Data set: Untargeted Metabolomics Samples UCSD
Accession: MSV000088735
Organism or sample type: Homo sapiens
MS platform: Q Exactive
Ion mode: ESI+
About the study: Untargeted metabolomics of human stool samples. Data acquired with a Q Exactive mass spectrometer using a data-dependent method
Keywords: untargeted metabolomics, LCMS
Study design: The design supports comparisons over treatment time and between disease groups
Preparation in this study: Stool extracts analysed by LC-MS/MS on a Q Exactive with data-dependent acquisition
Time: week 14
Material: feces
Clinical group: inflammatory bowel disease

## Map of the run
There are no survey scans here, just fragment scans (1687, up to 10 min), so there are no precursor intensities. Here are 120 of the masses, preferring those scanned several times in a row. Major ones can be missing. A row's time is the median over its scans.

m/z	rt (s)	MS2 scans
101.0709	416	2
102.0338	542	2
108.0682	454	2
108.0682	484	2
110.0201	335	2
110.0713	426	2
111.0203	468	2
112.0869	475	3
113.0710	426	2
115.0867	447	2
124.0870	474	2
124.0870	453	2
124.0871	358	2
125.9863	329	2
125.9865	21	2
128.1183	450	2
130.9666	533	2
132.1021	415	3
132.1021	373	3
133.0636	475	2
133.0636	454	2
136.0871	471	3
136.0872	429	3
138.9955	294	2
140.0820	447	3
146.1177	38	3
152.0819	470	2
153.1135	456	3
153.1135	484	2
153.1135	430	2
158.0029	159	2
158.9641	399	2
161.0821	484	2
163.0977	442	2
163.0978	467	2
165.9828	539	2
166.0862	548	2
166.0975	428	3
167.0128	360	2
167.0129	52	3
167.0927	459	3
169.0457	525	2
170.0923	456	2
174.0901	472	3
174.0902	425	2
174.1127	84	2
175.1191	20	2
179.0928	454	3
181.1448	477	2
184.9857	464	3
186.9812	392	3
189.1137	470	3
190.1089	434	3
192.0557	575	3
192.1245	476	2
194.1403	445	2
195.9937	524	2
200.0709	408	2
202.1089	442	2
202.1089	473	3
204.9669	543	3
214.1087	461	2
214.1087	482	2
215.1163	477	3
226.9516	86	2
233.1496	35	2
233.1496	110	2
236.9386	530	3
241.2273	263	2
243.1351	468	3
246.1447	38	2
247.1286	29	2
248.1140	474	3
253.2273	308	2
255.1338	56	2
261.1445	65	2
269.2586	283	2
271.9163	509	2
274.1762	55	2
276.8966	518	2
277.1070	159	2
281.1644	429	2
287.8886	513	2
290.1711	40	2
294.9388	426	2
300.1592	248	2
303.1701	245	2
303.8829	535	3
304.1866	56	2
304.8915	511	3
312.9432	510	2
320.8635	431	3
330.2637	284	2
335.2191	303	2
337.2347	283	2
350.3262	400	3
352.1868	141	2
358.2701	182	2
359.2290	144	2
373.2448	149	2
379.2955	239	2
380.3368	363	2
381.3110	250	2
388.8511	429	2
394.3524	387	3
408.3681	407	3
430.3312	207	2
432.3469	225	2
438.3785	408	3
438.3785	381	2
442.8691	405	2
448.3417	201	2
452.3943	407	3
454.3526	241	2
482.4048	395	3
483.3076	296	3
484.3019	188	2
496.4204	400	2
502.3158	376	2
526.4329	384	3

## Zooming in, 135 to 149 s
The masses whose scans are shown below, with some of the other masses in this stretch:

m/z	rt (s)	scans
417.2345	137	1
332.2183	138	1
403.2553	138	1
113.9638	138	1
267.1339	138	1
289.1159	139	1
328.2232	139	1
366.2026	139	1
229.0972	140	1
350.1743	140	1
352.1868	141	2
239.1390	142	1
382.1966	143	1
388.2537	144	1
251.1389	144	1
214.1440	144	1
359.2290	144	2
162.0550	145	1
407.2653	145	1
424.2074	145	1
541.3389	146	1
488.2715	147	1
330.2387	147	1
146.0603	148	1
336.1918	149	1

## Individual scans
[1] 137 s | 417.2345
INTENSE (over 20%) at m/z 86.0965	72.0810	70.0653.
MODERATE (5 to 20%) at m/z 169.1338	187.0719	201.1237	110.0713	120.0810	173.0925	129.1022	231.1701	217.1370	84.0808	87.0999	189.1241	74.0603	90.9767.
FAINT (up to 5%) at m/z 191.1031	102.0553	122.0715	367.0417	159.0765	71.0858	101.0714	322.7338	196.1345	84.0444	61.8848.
Ion formula probably C18H33N4O7+.
Assigned peaks: 70.0653 C4H8N+; 72.0810 C4H10N+; 74.0603 C3H8NO+; 84.0808 C5H10N+; 86.0965 C5H12N+; 102.0553 C4H8NO2+; 110.0713 C5H8N3+; 120.0810 C8H10N+; 122.0715 C6H8N3+; 129.1022 C6H13N2O+; 169.1338 C9H17N2O+; 173.0925 C7H13N2O3+; 187.0719 C7H11N2O4+; 189.1241 C8H17N2O3+; 191.1031 C7H15N2O4+; 201.1237 C9H17N2O3+; 231.1701 C11H23N2O3+ (loss of C7H10N2O4)

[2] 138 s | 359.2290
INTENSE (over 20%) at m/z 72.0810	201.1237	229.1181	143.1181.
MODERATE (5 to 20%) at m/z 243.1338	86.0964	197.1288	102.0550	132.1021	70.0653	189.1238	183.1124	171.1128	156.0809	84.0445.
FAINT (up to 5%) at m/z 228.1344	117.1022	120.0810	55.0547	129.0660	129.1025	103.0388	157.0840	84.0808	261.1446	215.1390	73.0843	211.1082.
Ion C16H31N4O5+, likely [M+H]+ of C16H30N4O5; structure open.
Assigned peaks: 70.0653 C4H8N+; 72.0810 C4H10N+; 84.0445 C4H6NO+; 86.0964 C5H12N+; 102.0550 C4H8NO2+; 132.1021 C6H14NO2+; 143.1181 C7H15N2O+; 156.0809 C11H10N+; 171.1128 C8H15N2O2+ (loss of C8H16N2O3); 183.1124 C9H15N2O2+ (loss of C7H16N2O3); 189.1238 C8H17N2O3+ (loss of C8H14N2O2); 197.1288 C10H17N2O2+ (loss of C6H14N2O3); 201.1237 C9H17N2O3+ (loss of C7H14N2O2); 228.1344 C10H18N3O3+ (loss of C6H13NO2); 229.1181 C10H17N2O4+ (loss of C6H14N2O); 243.1338 C11H19N2O4+ (loss of C5H12N2O)

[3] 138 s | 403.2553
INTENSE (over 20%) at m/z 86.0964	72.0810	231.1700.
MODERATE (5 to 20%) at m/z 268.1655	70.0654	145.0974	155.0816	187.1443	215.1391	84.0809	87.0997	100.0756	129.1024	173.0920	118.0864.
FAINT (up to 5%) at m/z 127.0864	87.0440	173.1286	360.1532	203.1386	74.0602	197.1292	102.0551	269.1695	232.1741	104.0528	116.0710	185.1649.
Ion C18H35N4O6+, likely [M+H]+ of C18H34N4O6; structure open.
Assigned peaks: 70.0654 C4H8N+; 72.0810 C4H10N+; 84.0809 C5H10N+; 86.0964 C5H12N+; 87.0440 C4H7O2+; 100.0756 C5H10NO+; 118.0864 C5H12NO2+; 127.0864 C6H11N2O+; 129.1024 C6H13N2O+; 145.0974 C6H13N2O2+; 155.0816 C7H11N2O2+; 173.0920 C7H13N2O3+; 187.1443 C9H19N2O2+; 215.1391 C10H19N2O3+ (loss of C8H16N2O3); 231.1700 C11H23N2O3+ (loss of C7H12N2O3); 268.1655 C13H22N3O3+ (loss of C5H13NO3)

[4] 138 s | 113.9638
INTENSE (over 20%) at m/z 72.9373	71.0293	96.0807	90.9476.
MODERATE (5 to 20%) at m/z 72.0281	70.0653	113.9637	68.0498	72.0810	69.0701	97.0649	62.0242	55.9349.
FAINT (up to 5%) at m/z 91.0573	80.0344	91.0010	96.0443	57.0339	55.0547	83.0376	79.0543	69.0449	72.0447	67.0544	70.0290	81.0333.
Likely iron adduct ion: FeC2H4NO+.

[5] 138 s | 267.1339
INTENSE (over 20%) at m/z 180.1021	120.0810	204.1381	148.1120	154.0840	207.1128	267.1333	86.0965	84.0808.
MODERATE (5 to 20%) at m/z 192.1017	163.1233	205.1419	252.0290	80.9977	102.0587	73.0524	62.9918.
Composition C13H19N2O4+; not identified further. Likely class: Carboxylic acids and derivatives.
Assigned peaks: 80.9977 C4HO2+ (loss of C9H18N2O2); 84.0808 C5H10N+ (loss of C8H9NO4); 86.0965 C5H12N+ (loss of C8H7NO4); 120.0810 C8H10N+ (loss of C5H9NO4); 148.1120 C10H14N+ (loss of C3H5NO4); 163.1233 C10H15N2+ (loss of C3H4O4); 180.1021 C10H14NO2+ (loss of C3H5NO2); 192.1017 C11H14NO2+ (loss of C2H5NO2); 207.1128 C11H15N2O2+ (loss of C2H4O2); 267.1333 C13H19N2O4+ (precursor)

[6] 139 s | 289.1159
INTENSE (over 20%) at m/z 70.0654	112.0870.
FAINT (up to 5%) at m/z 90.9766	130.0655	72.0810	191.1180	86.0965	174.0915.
Composition C13H18N2NaO4+; not identified further. Likely class: Carboxylic acids and derivatives. This ion alone may not settle the call.
Assigned peaks: 70.0654 C4H8N+

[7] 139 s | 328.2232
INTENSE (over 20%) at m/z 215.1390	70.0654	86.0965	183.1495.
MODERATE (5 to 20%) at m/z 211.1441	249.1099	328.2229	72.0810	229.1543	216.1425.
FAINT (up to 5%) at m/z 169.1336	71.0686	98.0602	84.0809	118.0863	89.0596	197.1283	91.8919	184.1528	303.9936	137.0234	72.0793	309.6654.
Ion C16H30N3O4+, likely [M+H]+ of C16H29N3O4; structure open.
Assigned peaks: 70.0654 C4H8N+; 72.0810 C4H10N+; 86.0965 C5H12N+; 169.1336 C9H17N2O+ (loss of C7H13NO3); 183.1495 C10H19N2O+ (loss of C6H11NO3); 211.1441 C11H19N2O2+ (loss of C5H11NO2); 215.1390 C10H19N2O3+ (loss of C6H11NO); 229.1543 C11H21N2O3+ (loss of C5H9NO); 328.2229 C16H30N3O4+ (precursor)
Ranked candidates for C16H29N3O4 [M+H]+: Ile-Pro-Val, CCC(C)C(N)C(=O)N1CCCC1C(=O)NC(C(=O)O)C(C)C: 28%; Leu-Pro-Val, CC(C)CC(N)C(=O)N1CCCC1C(=O)NC(C(=O)O)C(C)C: 10%; CCC(C)C(NC(=O)C1CCCN1C(=O)C(N)C(C)C)C(=O)O: 3%; none of these: 59%

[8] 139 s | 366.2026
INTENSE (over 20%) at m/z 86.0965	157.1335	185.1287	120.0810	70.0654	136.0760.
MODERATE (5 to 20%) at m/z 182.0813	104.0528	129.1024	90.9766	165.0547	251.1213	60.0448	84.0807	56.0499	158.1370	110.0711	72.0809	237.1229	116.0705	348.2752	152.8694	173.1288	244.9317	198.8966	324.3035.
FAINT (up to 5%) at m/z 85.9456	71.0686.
Ion C18H28N3O5+, likely [M+H]+ of C18H27N3O5; structure open. Likely class: Polypeptides.
Assigned peaks: 56.0499 C3H6N+; 60.0448 C2H6NO+; 70.0654 C4H8N+; 72.0809 C4H10N+; 84.0807 C5H10N+; 86.0965 C5H12N+; 110.0711 C5H8N3+; 116.0705 C5H10NO2+; 120.0810 C8H10N+; 129.1024 C6H13N2O+; 136.0760 C8H10NO+; 157.1335 C8H17N2O+; 165.0547 C9H9O3+; 173.1288 C8H17N2O2+ (loss of C10H11NO3); 182.0813 C9H12NO3+ (loss of C9H16N2O2); 185.1287 C9H17N2O2+ (loss of C9H11NO3); 237.1229 C12H17N2O3+ (loss of C6H11NO2)
Ranked candidates for C18H27N3O5 [M+H]+: Ile-Ala-Tyr, CCC(C)C(N)C(=O)NC(C)C(=O)NC(Cc1ccc(O)cc1)C(=O)O: 17%; Ala-Ile-Tyr, CCC(C)C(NC(=O)C(C)N)C(=O)NC(Cc1ccc(O)cc1)C(=O)O: 10%; Leu-Ala-Tyr, CC(C)CC(N)C(=O)NC(C)C(=O)NC(Cc1ccc(O)cc1)C(=O)O: 6%; none of these: 67%

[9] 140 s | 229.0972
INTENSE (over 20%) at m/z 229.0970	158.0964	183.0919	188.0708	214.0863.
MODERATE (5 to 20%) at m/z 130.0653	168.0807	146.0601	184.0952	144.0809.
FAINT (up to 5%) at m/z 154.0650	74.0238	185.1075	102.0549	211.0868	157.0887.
Composition C13H13N2O2+; not identified further.
Assigned peaks: 74.0238 C2H4NO2+ (loss of C11H9N); 130.0653 C9H8N+ (loss of C4H5NO2); 144.0809 C10H10N+ (loss of C3H3NO2); 146.0601 C9H8NO+ (loss of C4H5NO); 154.0650 C11H8N+ (loss of C2H5NO2); 158.0964 C11H12N+ (loss of C2HNO2); 168.0807 C12H10N+ (loss of CH3NO2); 183.0919 C12H11N2+ (loss of CH2O2); 188.0708 C11H10NO2+ (loss of C2H3N); 229.0970 C13H13N2O2+ (precursor)

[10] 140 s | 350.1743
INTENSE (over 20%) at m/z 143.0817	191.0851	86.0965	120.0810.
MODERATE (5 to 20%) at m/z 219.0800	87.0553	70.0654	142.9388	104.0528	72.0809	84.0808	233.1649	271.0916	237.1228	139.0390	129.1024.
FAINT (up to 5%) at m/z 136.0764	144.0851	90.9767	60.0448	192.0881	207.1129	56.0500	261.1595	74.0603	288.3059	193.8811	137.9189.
Ion C14H28N3O5S+, likely [M+H]+ of C14H27N3O5S; structure open. Likely class: Carboxylic acids and derivatives.
Assigned peaks: 70.0654 C4H8N+; 72.0809 C4H10N+; 84.0808 C5H10N+; 86.0965 C5H12N+; 87.0553 C3H7N2O+; 104.0528 C4H10NS+; 120.0810 C8H10N+; 129.1024 C6H13N2O+; 136.0764 C8H10NO+; 139.0390 C7H7O3+; 143.0817 C6H11N2O2+; 191.0851 C7H15N2O2S+ (loss of C7H13NO3); 219.0800 C8H15N2O3S+ (loss of C6H13NO2); 237.1228 C12H17N2O3+
Ranked candidates for C14H27N3O5S [M+H]+: Ser-Met-Leu, CSCCC(NC(=O)C(N)CO)C(=O)NC(CC(C)C)C(=O)O: 20%; Ser-Met-Ile, CCC(C)C(NC(=O)C(CCSC)NC(=O)C(N)CO)C(=O)O: 10%; none of these: 70%

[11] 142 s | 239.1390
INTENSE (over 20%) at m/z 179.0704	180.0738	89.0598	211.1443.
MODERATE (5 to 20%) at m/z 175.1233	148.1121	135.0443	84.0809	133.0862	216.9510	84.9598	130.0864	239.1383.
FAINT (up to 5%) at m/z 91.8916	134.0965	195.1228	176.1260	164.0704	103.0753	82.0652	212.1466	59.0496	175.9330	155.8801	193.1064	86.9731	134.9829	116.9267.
Ion formula probably C12H19N2O3+.
Assigned peaks: 84.0809 C5H10N+ (loss of C7H9NO3); 130.0864 C6H12NO2+ (loss of C6H7NO); 134.0965 C9H12N+ (loss of C3H7NO3); 135.0443 C8H7O2+ (loss of C4H12N2O); 148.1121 C10H14N+ (loss of C2H5NO3); 175.1233 C11H15N2+ (loss of CH2O2 + H2O); 179.0704 C10H11O3+ (loss of C2H8N2); 211.1443 C11H19N2O2+ (loss of CO); 239.1383 C12H19N2O3+ (precursor)

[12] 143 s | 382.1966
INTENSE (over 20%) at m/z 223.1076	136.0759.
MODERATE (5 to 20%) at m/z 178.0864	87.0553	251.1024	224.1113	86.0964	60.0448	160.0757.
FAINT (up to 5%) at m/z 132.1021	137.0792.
[M+H]+ of C18H27N3O6; a weak lead is Ser-Tyr-Ile, CCC(C)C(NC(=O)C(Cc1ccc(O)cc1)NC(=O)C(N)CO)C(=O)O or something close to it. Likely class: Polypeptides.
Assigned peaks: 60.0448 C2H6NO+; 86.0964 C5H12N+; 87.0553 C3H7N2O+; 136.0759 C8H10NO+; 160.0757 C10H10NO+; 178.0864 C10H12NO2+; 223.1076 C11H15N2O3+ (loss of C7H13NO3); 251.1024 C12H15N2O4+ (loss of C6H13NO2)
Ranked candidates for C18H27N3O6 [M+H]+: Ser-Tyr-Ile, CCC(C)C(NC(=O)C(Cc1ccc(O)cc1)NC(=O)C(N)CO)C(=O)O: 18%; Ser-Tyr-Leu, CC(C)CC(NC(=O)C(Cc1ccc(O)cc1)NC(=O)C(N)CO)C(=O)O: 13%; none of these: 69%

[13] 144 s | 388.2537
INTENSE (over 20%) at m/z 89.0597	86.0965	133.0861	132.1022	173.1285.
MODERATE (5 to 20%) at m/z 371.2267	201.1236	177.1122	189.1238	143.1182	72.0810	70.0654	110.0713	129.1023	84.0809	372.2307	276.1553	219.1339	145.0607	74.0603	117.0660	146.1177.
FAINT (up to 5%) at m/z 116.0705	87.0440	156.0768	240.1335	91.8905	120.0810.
Composition C16H38NO9+; not identified further.
Assigned peaks: 87.0440 C4H7O2+; 89.0597 C4H9O2+; 133.0861 C6H13O3+; 177.1122 C8H17O4+; 371.2267 C16H35O9+ (loss of NH3)

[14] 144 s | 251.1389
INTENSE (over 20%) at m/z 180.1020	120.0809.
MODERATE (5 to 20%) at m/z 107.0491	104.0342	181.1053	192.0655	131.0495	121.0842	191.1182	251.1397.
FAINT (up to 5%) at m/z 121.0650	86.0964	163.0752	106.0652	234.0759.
Ion C13H19N2O3+, likely [M+H]+ of C13H18N2O3; structure open.
Assigned peaks: 86.0964 C5H12N+ (loss of C8H7NO3); 104.0342 C3H6NO3+ (loss of C10H13N); 107.0491 C7H7O+ (loss of C6H12N2O2); 120.0809 C8H10N+ (loss of C5H9NO3); 121.0650 C8H9O+ (loss of C5H10N2O2); 131.0495 C9H7O+ (loss of C4H12N2O2); 180.1020 C10H14NO2+ (loss of C3H5NO); 191.1182 C11H15N2O+ (loss of C2H4O2); 192.0655 C10H10NO3+ (loss of C3H9N); 251.1397 C13H19N2O3+ (precursor)
Ranked candidates for C13H18N2O3 [M+H]+: COC(=O)C(Cc1ccccc1)NC(=O)C(C)N: 18%; none of these: 82%

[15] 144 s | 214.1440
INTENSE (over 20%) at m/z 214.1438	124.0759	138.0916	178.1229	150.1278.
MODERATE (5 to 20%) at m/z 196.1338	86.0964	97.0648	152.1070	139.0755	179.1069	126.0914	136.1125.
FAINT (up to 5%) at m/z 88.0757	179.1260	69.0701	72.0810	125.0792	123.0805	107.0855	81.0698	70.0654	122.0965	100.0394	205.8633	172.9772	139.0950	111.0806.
Composition C11H20NO3+; not identified further.
Assigned peaks: 69.0701 C5H9+ (loss of C6H11NO3); 70.0654 C4H8N+ (loss of C7H12O3); 72.0810 C4H10N+ (loss of C7H10O3); 81.0698 C6H9+ (loss of C5H11NO3); 86.0964 C5H12N+ (loss of C6H8O3); 88.0757 C4H10NO+ (loss of C7H10O2); 97.0648 C6H9O+ (loss of C5H11NO2); 100.0394 C4H6NO2+ (loss of C7H14O); 107.0855 C8H11+ (loss of C3H9NO3); 111.0806 C7H11O+ (loss of C4H9NO2); 122.0965 C8H12N+ (loss of C3H8O3); 123.0805 C8H11O+ (loss of C3H9NO2); 124.0759 C7H10NO+ (loss of C4H10O2); 126.0914 C7H12NO+ (loss of C4H8O2); 136.1125 C9H14N+ (loss of C2H6O3); 138.0916 C8H12NO+ (loss of C3H8O2); 139.0755 C8H11O2+ (loss of C3H9NO); 150.1278 C10H16N+ (loss of CH2O2 + H2O); 152.1070 C9H14NO+ (loss of C2H6O2); 178.1229 C11H16NO+ (loss of 2 H2O); 179.1069 C11H15O2+ (loss of H2O + NH3); 196.1338 C11H18NO2+ (loss of H2O); 214.1438 C11H20NO3+ (precursor)

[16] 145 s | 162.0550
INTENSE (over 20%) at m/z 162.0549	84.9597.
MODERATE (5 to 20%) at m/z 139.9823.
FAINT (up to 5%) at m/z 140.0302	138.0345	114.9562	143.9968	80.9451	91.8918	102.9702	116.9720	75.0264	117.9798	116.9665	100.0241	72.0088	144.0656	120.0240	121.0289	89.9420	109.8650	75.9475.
Likely metal adduct ion.

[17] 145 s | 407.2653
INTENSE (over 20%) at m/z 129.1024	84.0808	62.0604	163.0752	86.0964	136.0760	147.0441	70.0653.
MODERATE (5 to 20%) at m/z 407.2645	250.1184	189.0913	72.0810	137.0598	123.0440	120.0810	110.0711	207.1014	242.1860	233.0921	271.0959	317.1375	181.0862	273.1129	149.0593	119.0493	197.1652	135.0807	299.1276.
Ion C21H35N4O4+, likely [M+H]+ of C21H34N4O4; structure open. A better scan would help confirm this.
Assigned peaks: 62.0604 C2H8NO+; 70.0653 C4H8N+; 72.0810 C4H10N+; 84.0808 C5H10N+; 86.0964 C5H12N+; 110.0711 C5H8N3+; 119.0493 C8H7O+; 120.0810 C8H10N+; 123.0440 C7H7O2+; 129.1024 C6H13N2O+; 135.0807 C9H11O+; 136.0760 C8H10NO+; 137.0598 C8H9O2+; 147.0441 C9H7O2+; 149.0593 C9H9O2+; 163.0752 C10H11O2+; 181.0862 C10H13O3+; 189.0913 C12H13O2+; 197.1652 C11H21N2O+; 207.1014 C12H15O3+; 233.0921 C12H13N2O3+ (loss of C9H22N2O); 242.1860 C12H24N3O2+ (loss of C9H11NO2); 250.1184 C12H16N3O3+ (loss of C9H19NO); 407.2645 C21H35N4O4+ (precursor)
Ranked candidates for C21H34N4O4 [M+H]+: Lys-Leu-Phe, CC(C)CC(NC(=O)C(N)CCCCN)C(=O)NC(Cc1ccccc1)C(=O)O: 12%; Lys-Ile-Phe, CCC(C)C(NC(=O)C(N)CCCCN)C(=O)NC(Cc1ccccc1)C(=O)O: 9%; Leu-Lys-Phe, CC(C)CC(N)C(=O)NC(CCCCN)C(=O)NC(Cc1ccccc1)C(=O)O: 4%; none of these: 75%

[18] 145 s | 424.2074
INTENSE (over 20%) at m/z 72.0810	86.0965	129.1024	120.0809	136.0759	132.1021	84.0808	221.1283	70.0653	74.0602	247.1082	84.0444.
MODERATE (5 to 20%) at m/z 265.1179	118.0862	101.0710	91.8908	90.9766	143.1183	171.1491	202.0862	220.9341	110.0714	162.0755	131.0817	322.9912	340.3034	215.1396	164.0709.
Ion C20H30N3O7+, likely [M+H]+ of C20H29N3O7; structure open. A better scan would help confirm this.
Assigned peaks: 70.0653 C4H8N+; 72.0810 C4H10N+; 74.0602 C3H8NO+; 84.0444 C4H6NO+; 84.0808 C5H10N+; 86.0965 C5H12N+; 101.0710 C4H9N2O+; 110.0714 C5H8N3+; 118.0862 C5H12NO2+; 120.0809 C8H10N+; 129.1024 C6H13N2O+; 131.0817 C5H11N2O2+; 132.1021 C6H14NO2+; 136.0759 C8H10NO+; 143.1183 C7H15N2O+; 162.0755 C6H12NO4+; 164.0709 C9H10NO2+; 171.1491 C9H19N2O+; 202.0862 C12H12NO2+; 215.1396 C10H19N2O3+; 221.1283 C12H17N2O2+; 247.1082 C13H15N2O3+ (loss of C7H15NO4); 265.1179 C13H17N2O4+ (loss of C7H13NO3)

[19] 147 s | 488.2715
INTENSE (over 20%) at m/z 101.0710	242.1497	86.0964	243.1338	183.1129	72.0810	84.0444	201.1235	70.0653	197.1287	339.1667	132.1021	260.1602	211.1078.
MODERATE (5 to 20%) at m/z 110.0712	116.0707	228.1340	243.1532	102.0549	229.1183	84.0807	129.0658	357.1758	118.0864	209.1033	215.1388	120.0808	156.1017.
Ion C21H38N5O8+, likely [M+H]+ of C21H37N5O8; structure open.
Assigned peaks: 70.0653 C4H8N+; 72.0810 C4H10N+; 84.0444 C4H6NO+; 84.0807 C5H10N+; 86.0964 C5H12N+; 101.0710 C4H9N2O+; 102.0549 C4H8NO2+; 110.0712 C5H8N3+; 116.0707 C5H10NO2+; 118.0864 C5H12NO2+; 120.0808 C8H10N+; 129.0658 C5H9N2O2+; 132.1021 C6H14NO2+; 156.1017 C8H14NO2+; 183.1129 C9H15N2O2+; 197.1287 C10H17N2O2+; 201.1235 C9H17N2O3+; 209.1033 C9H13N4O2+; 211.1078 C10H15N2O3+; 215.1388 C10H19N2O3+; 228.1340 C10H18N3O3+; 229.1183 C10H17N2O4+; 242.1497 C11H20N3O3+; 243.1338 C11H19N2O4+; 260.1602 C11H22N3O4+; 339.1667 C15H23N4O5+ (loss of C6H15NO3); 357.1758 C15H25N4O6+ (loss of C6H13NO2)

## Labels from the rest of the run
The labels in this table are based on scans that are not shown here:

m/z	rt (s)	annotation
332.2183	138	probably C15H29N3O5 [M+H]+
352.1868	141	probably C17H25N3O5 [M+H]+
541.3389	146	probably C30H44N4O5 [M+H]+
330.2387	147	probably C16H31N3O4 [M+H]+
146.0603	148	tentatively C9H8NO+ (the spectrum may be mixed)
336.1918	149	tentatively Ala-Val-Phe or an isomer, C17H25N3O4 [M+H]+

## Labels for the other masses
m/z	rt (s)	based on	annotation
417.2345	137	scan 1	tentatively C18H33N4O7+
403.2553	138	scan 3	probably C18H34N4O6 [M+H]+
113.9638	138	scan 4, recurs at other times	probably an iron adduct ion (perhaps background, or a peak's tail)
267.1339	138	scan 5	C13H19N2O4+
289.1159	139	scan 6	probably C13H18N2NaO4+
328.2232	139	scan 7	probably C16H29N3O4 [M+H]+
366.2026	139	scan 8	probably C18H27N3O5 [M+H]+
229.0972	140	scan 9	C13H13N2O2+
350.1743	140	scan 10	probably C14H27N3O5S [M+H]+
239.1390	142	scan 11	tentatively C12H19N2O3+
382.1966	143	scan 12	tentatively Ser-Tyr-Ile or an isomer, C18H27N3O6 [M+H]+
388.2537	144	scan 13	C16H38NO9+
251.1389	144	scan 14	probably C13H18N2O3 [M+H]+
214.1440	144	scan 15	C11H20NO3+
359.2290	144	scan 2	probably C16H30N4O5 [M+H]+
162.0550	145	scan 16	probably a metal adduct ion
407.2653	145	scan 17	probably C21H34N4O4 [M+H]+
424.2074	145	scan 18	probably C20H29N3O7 [M+H]+
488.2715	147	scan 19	probably C21H37N5O8 [M+H]+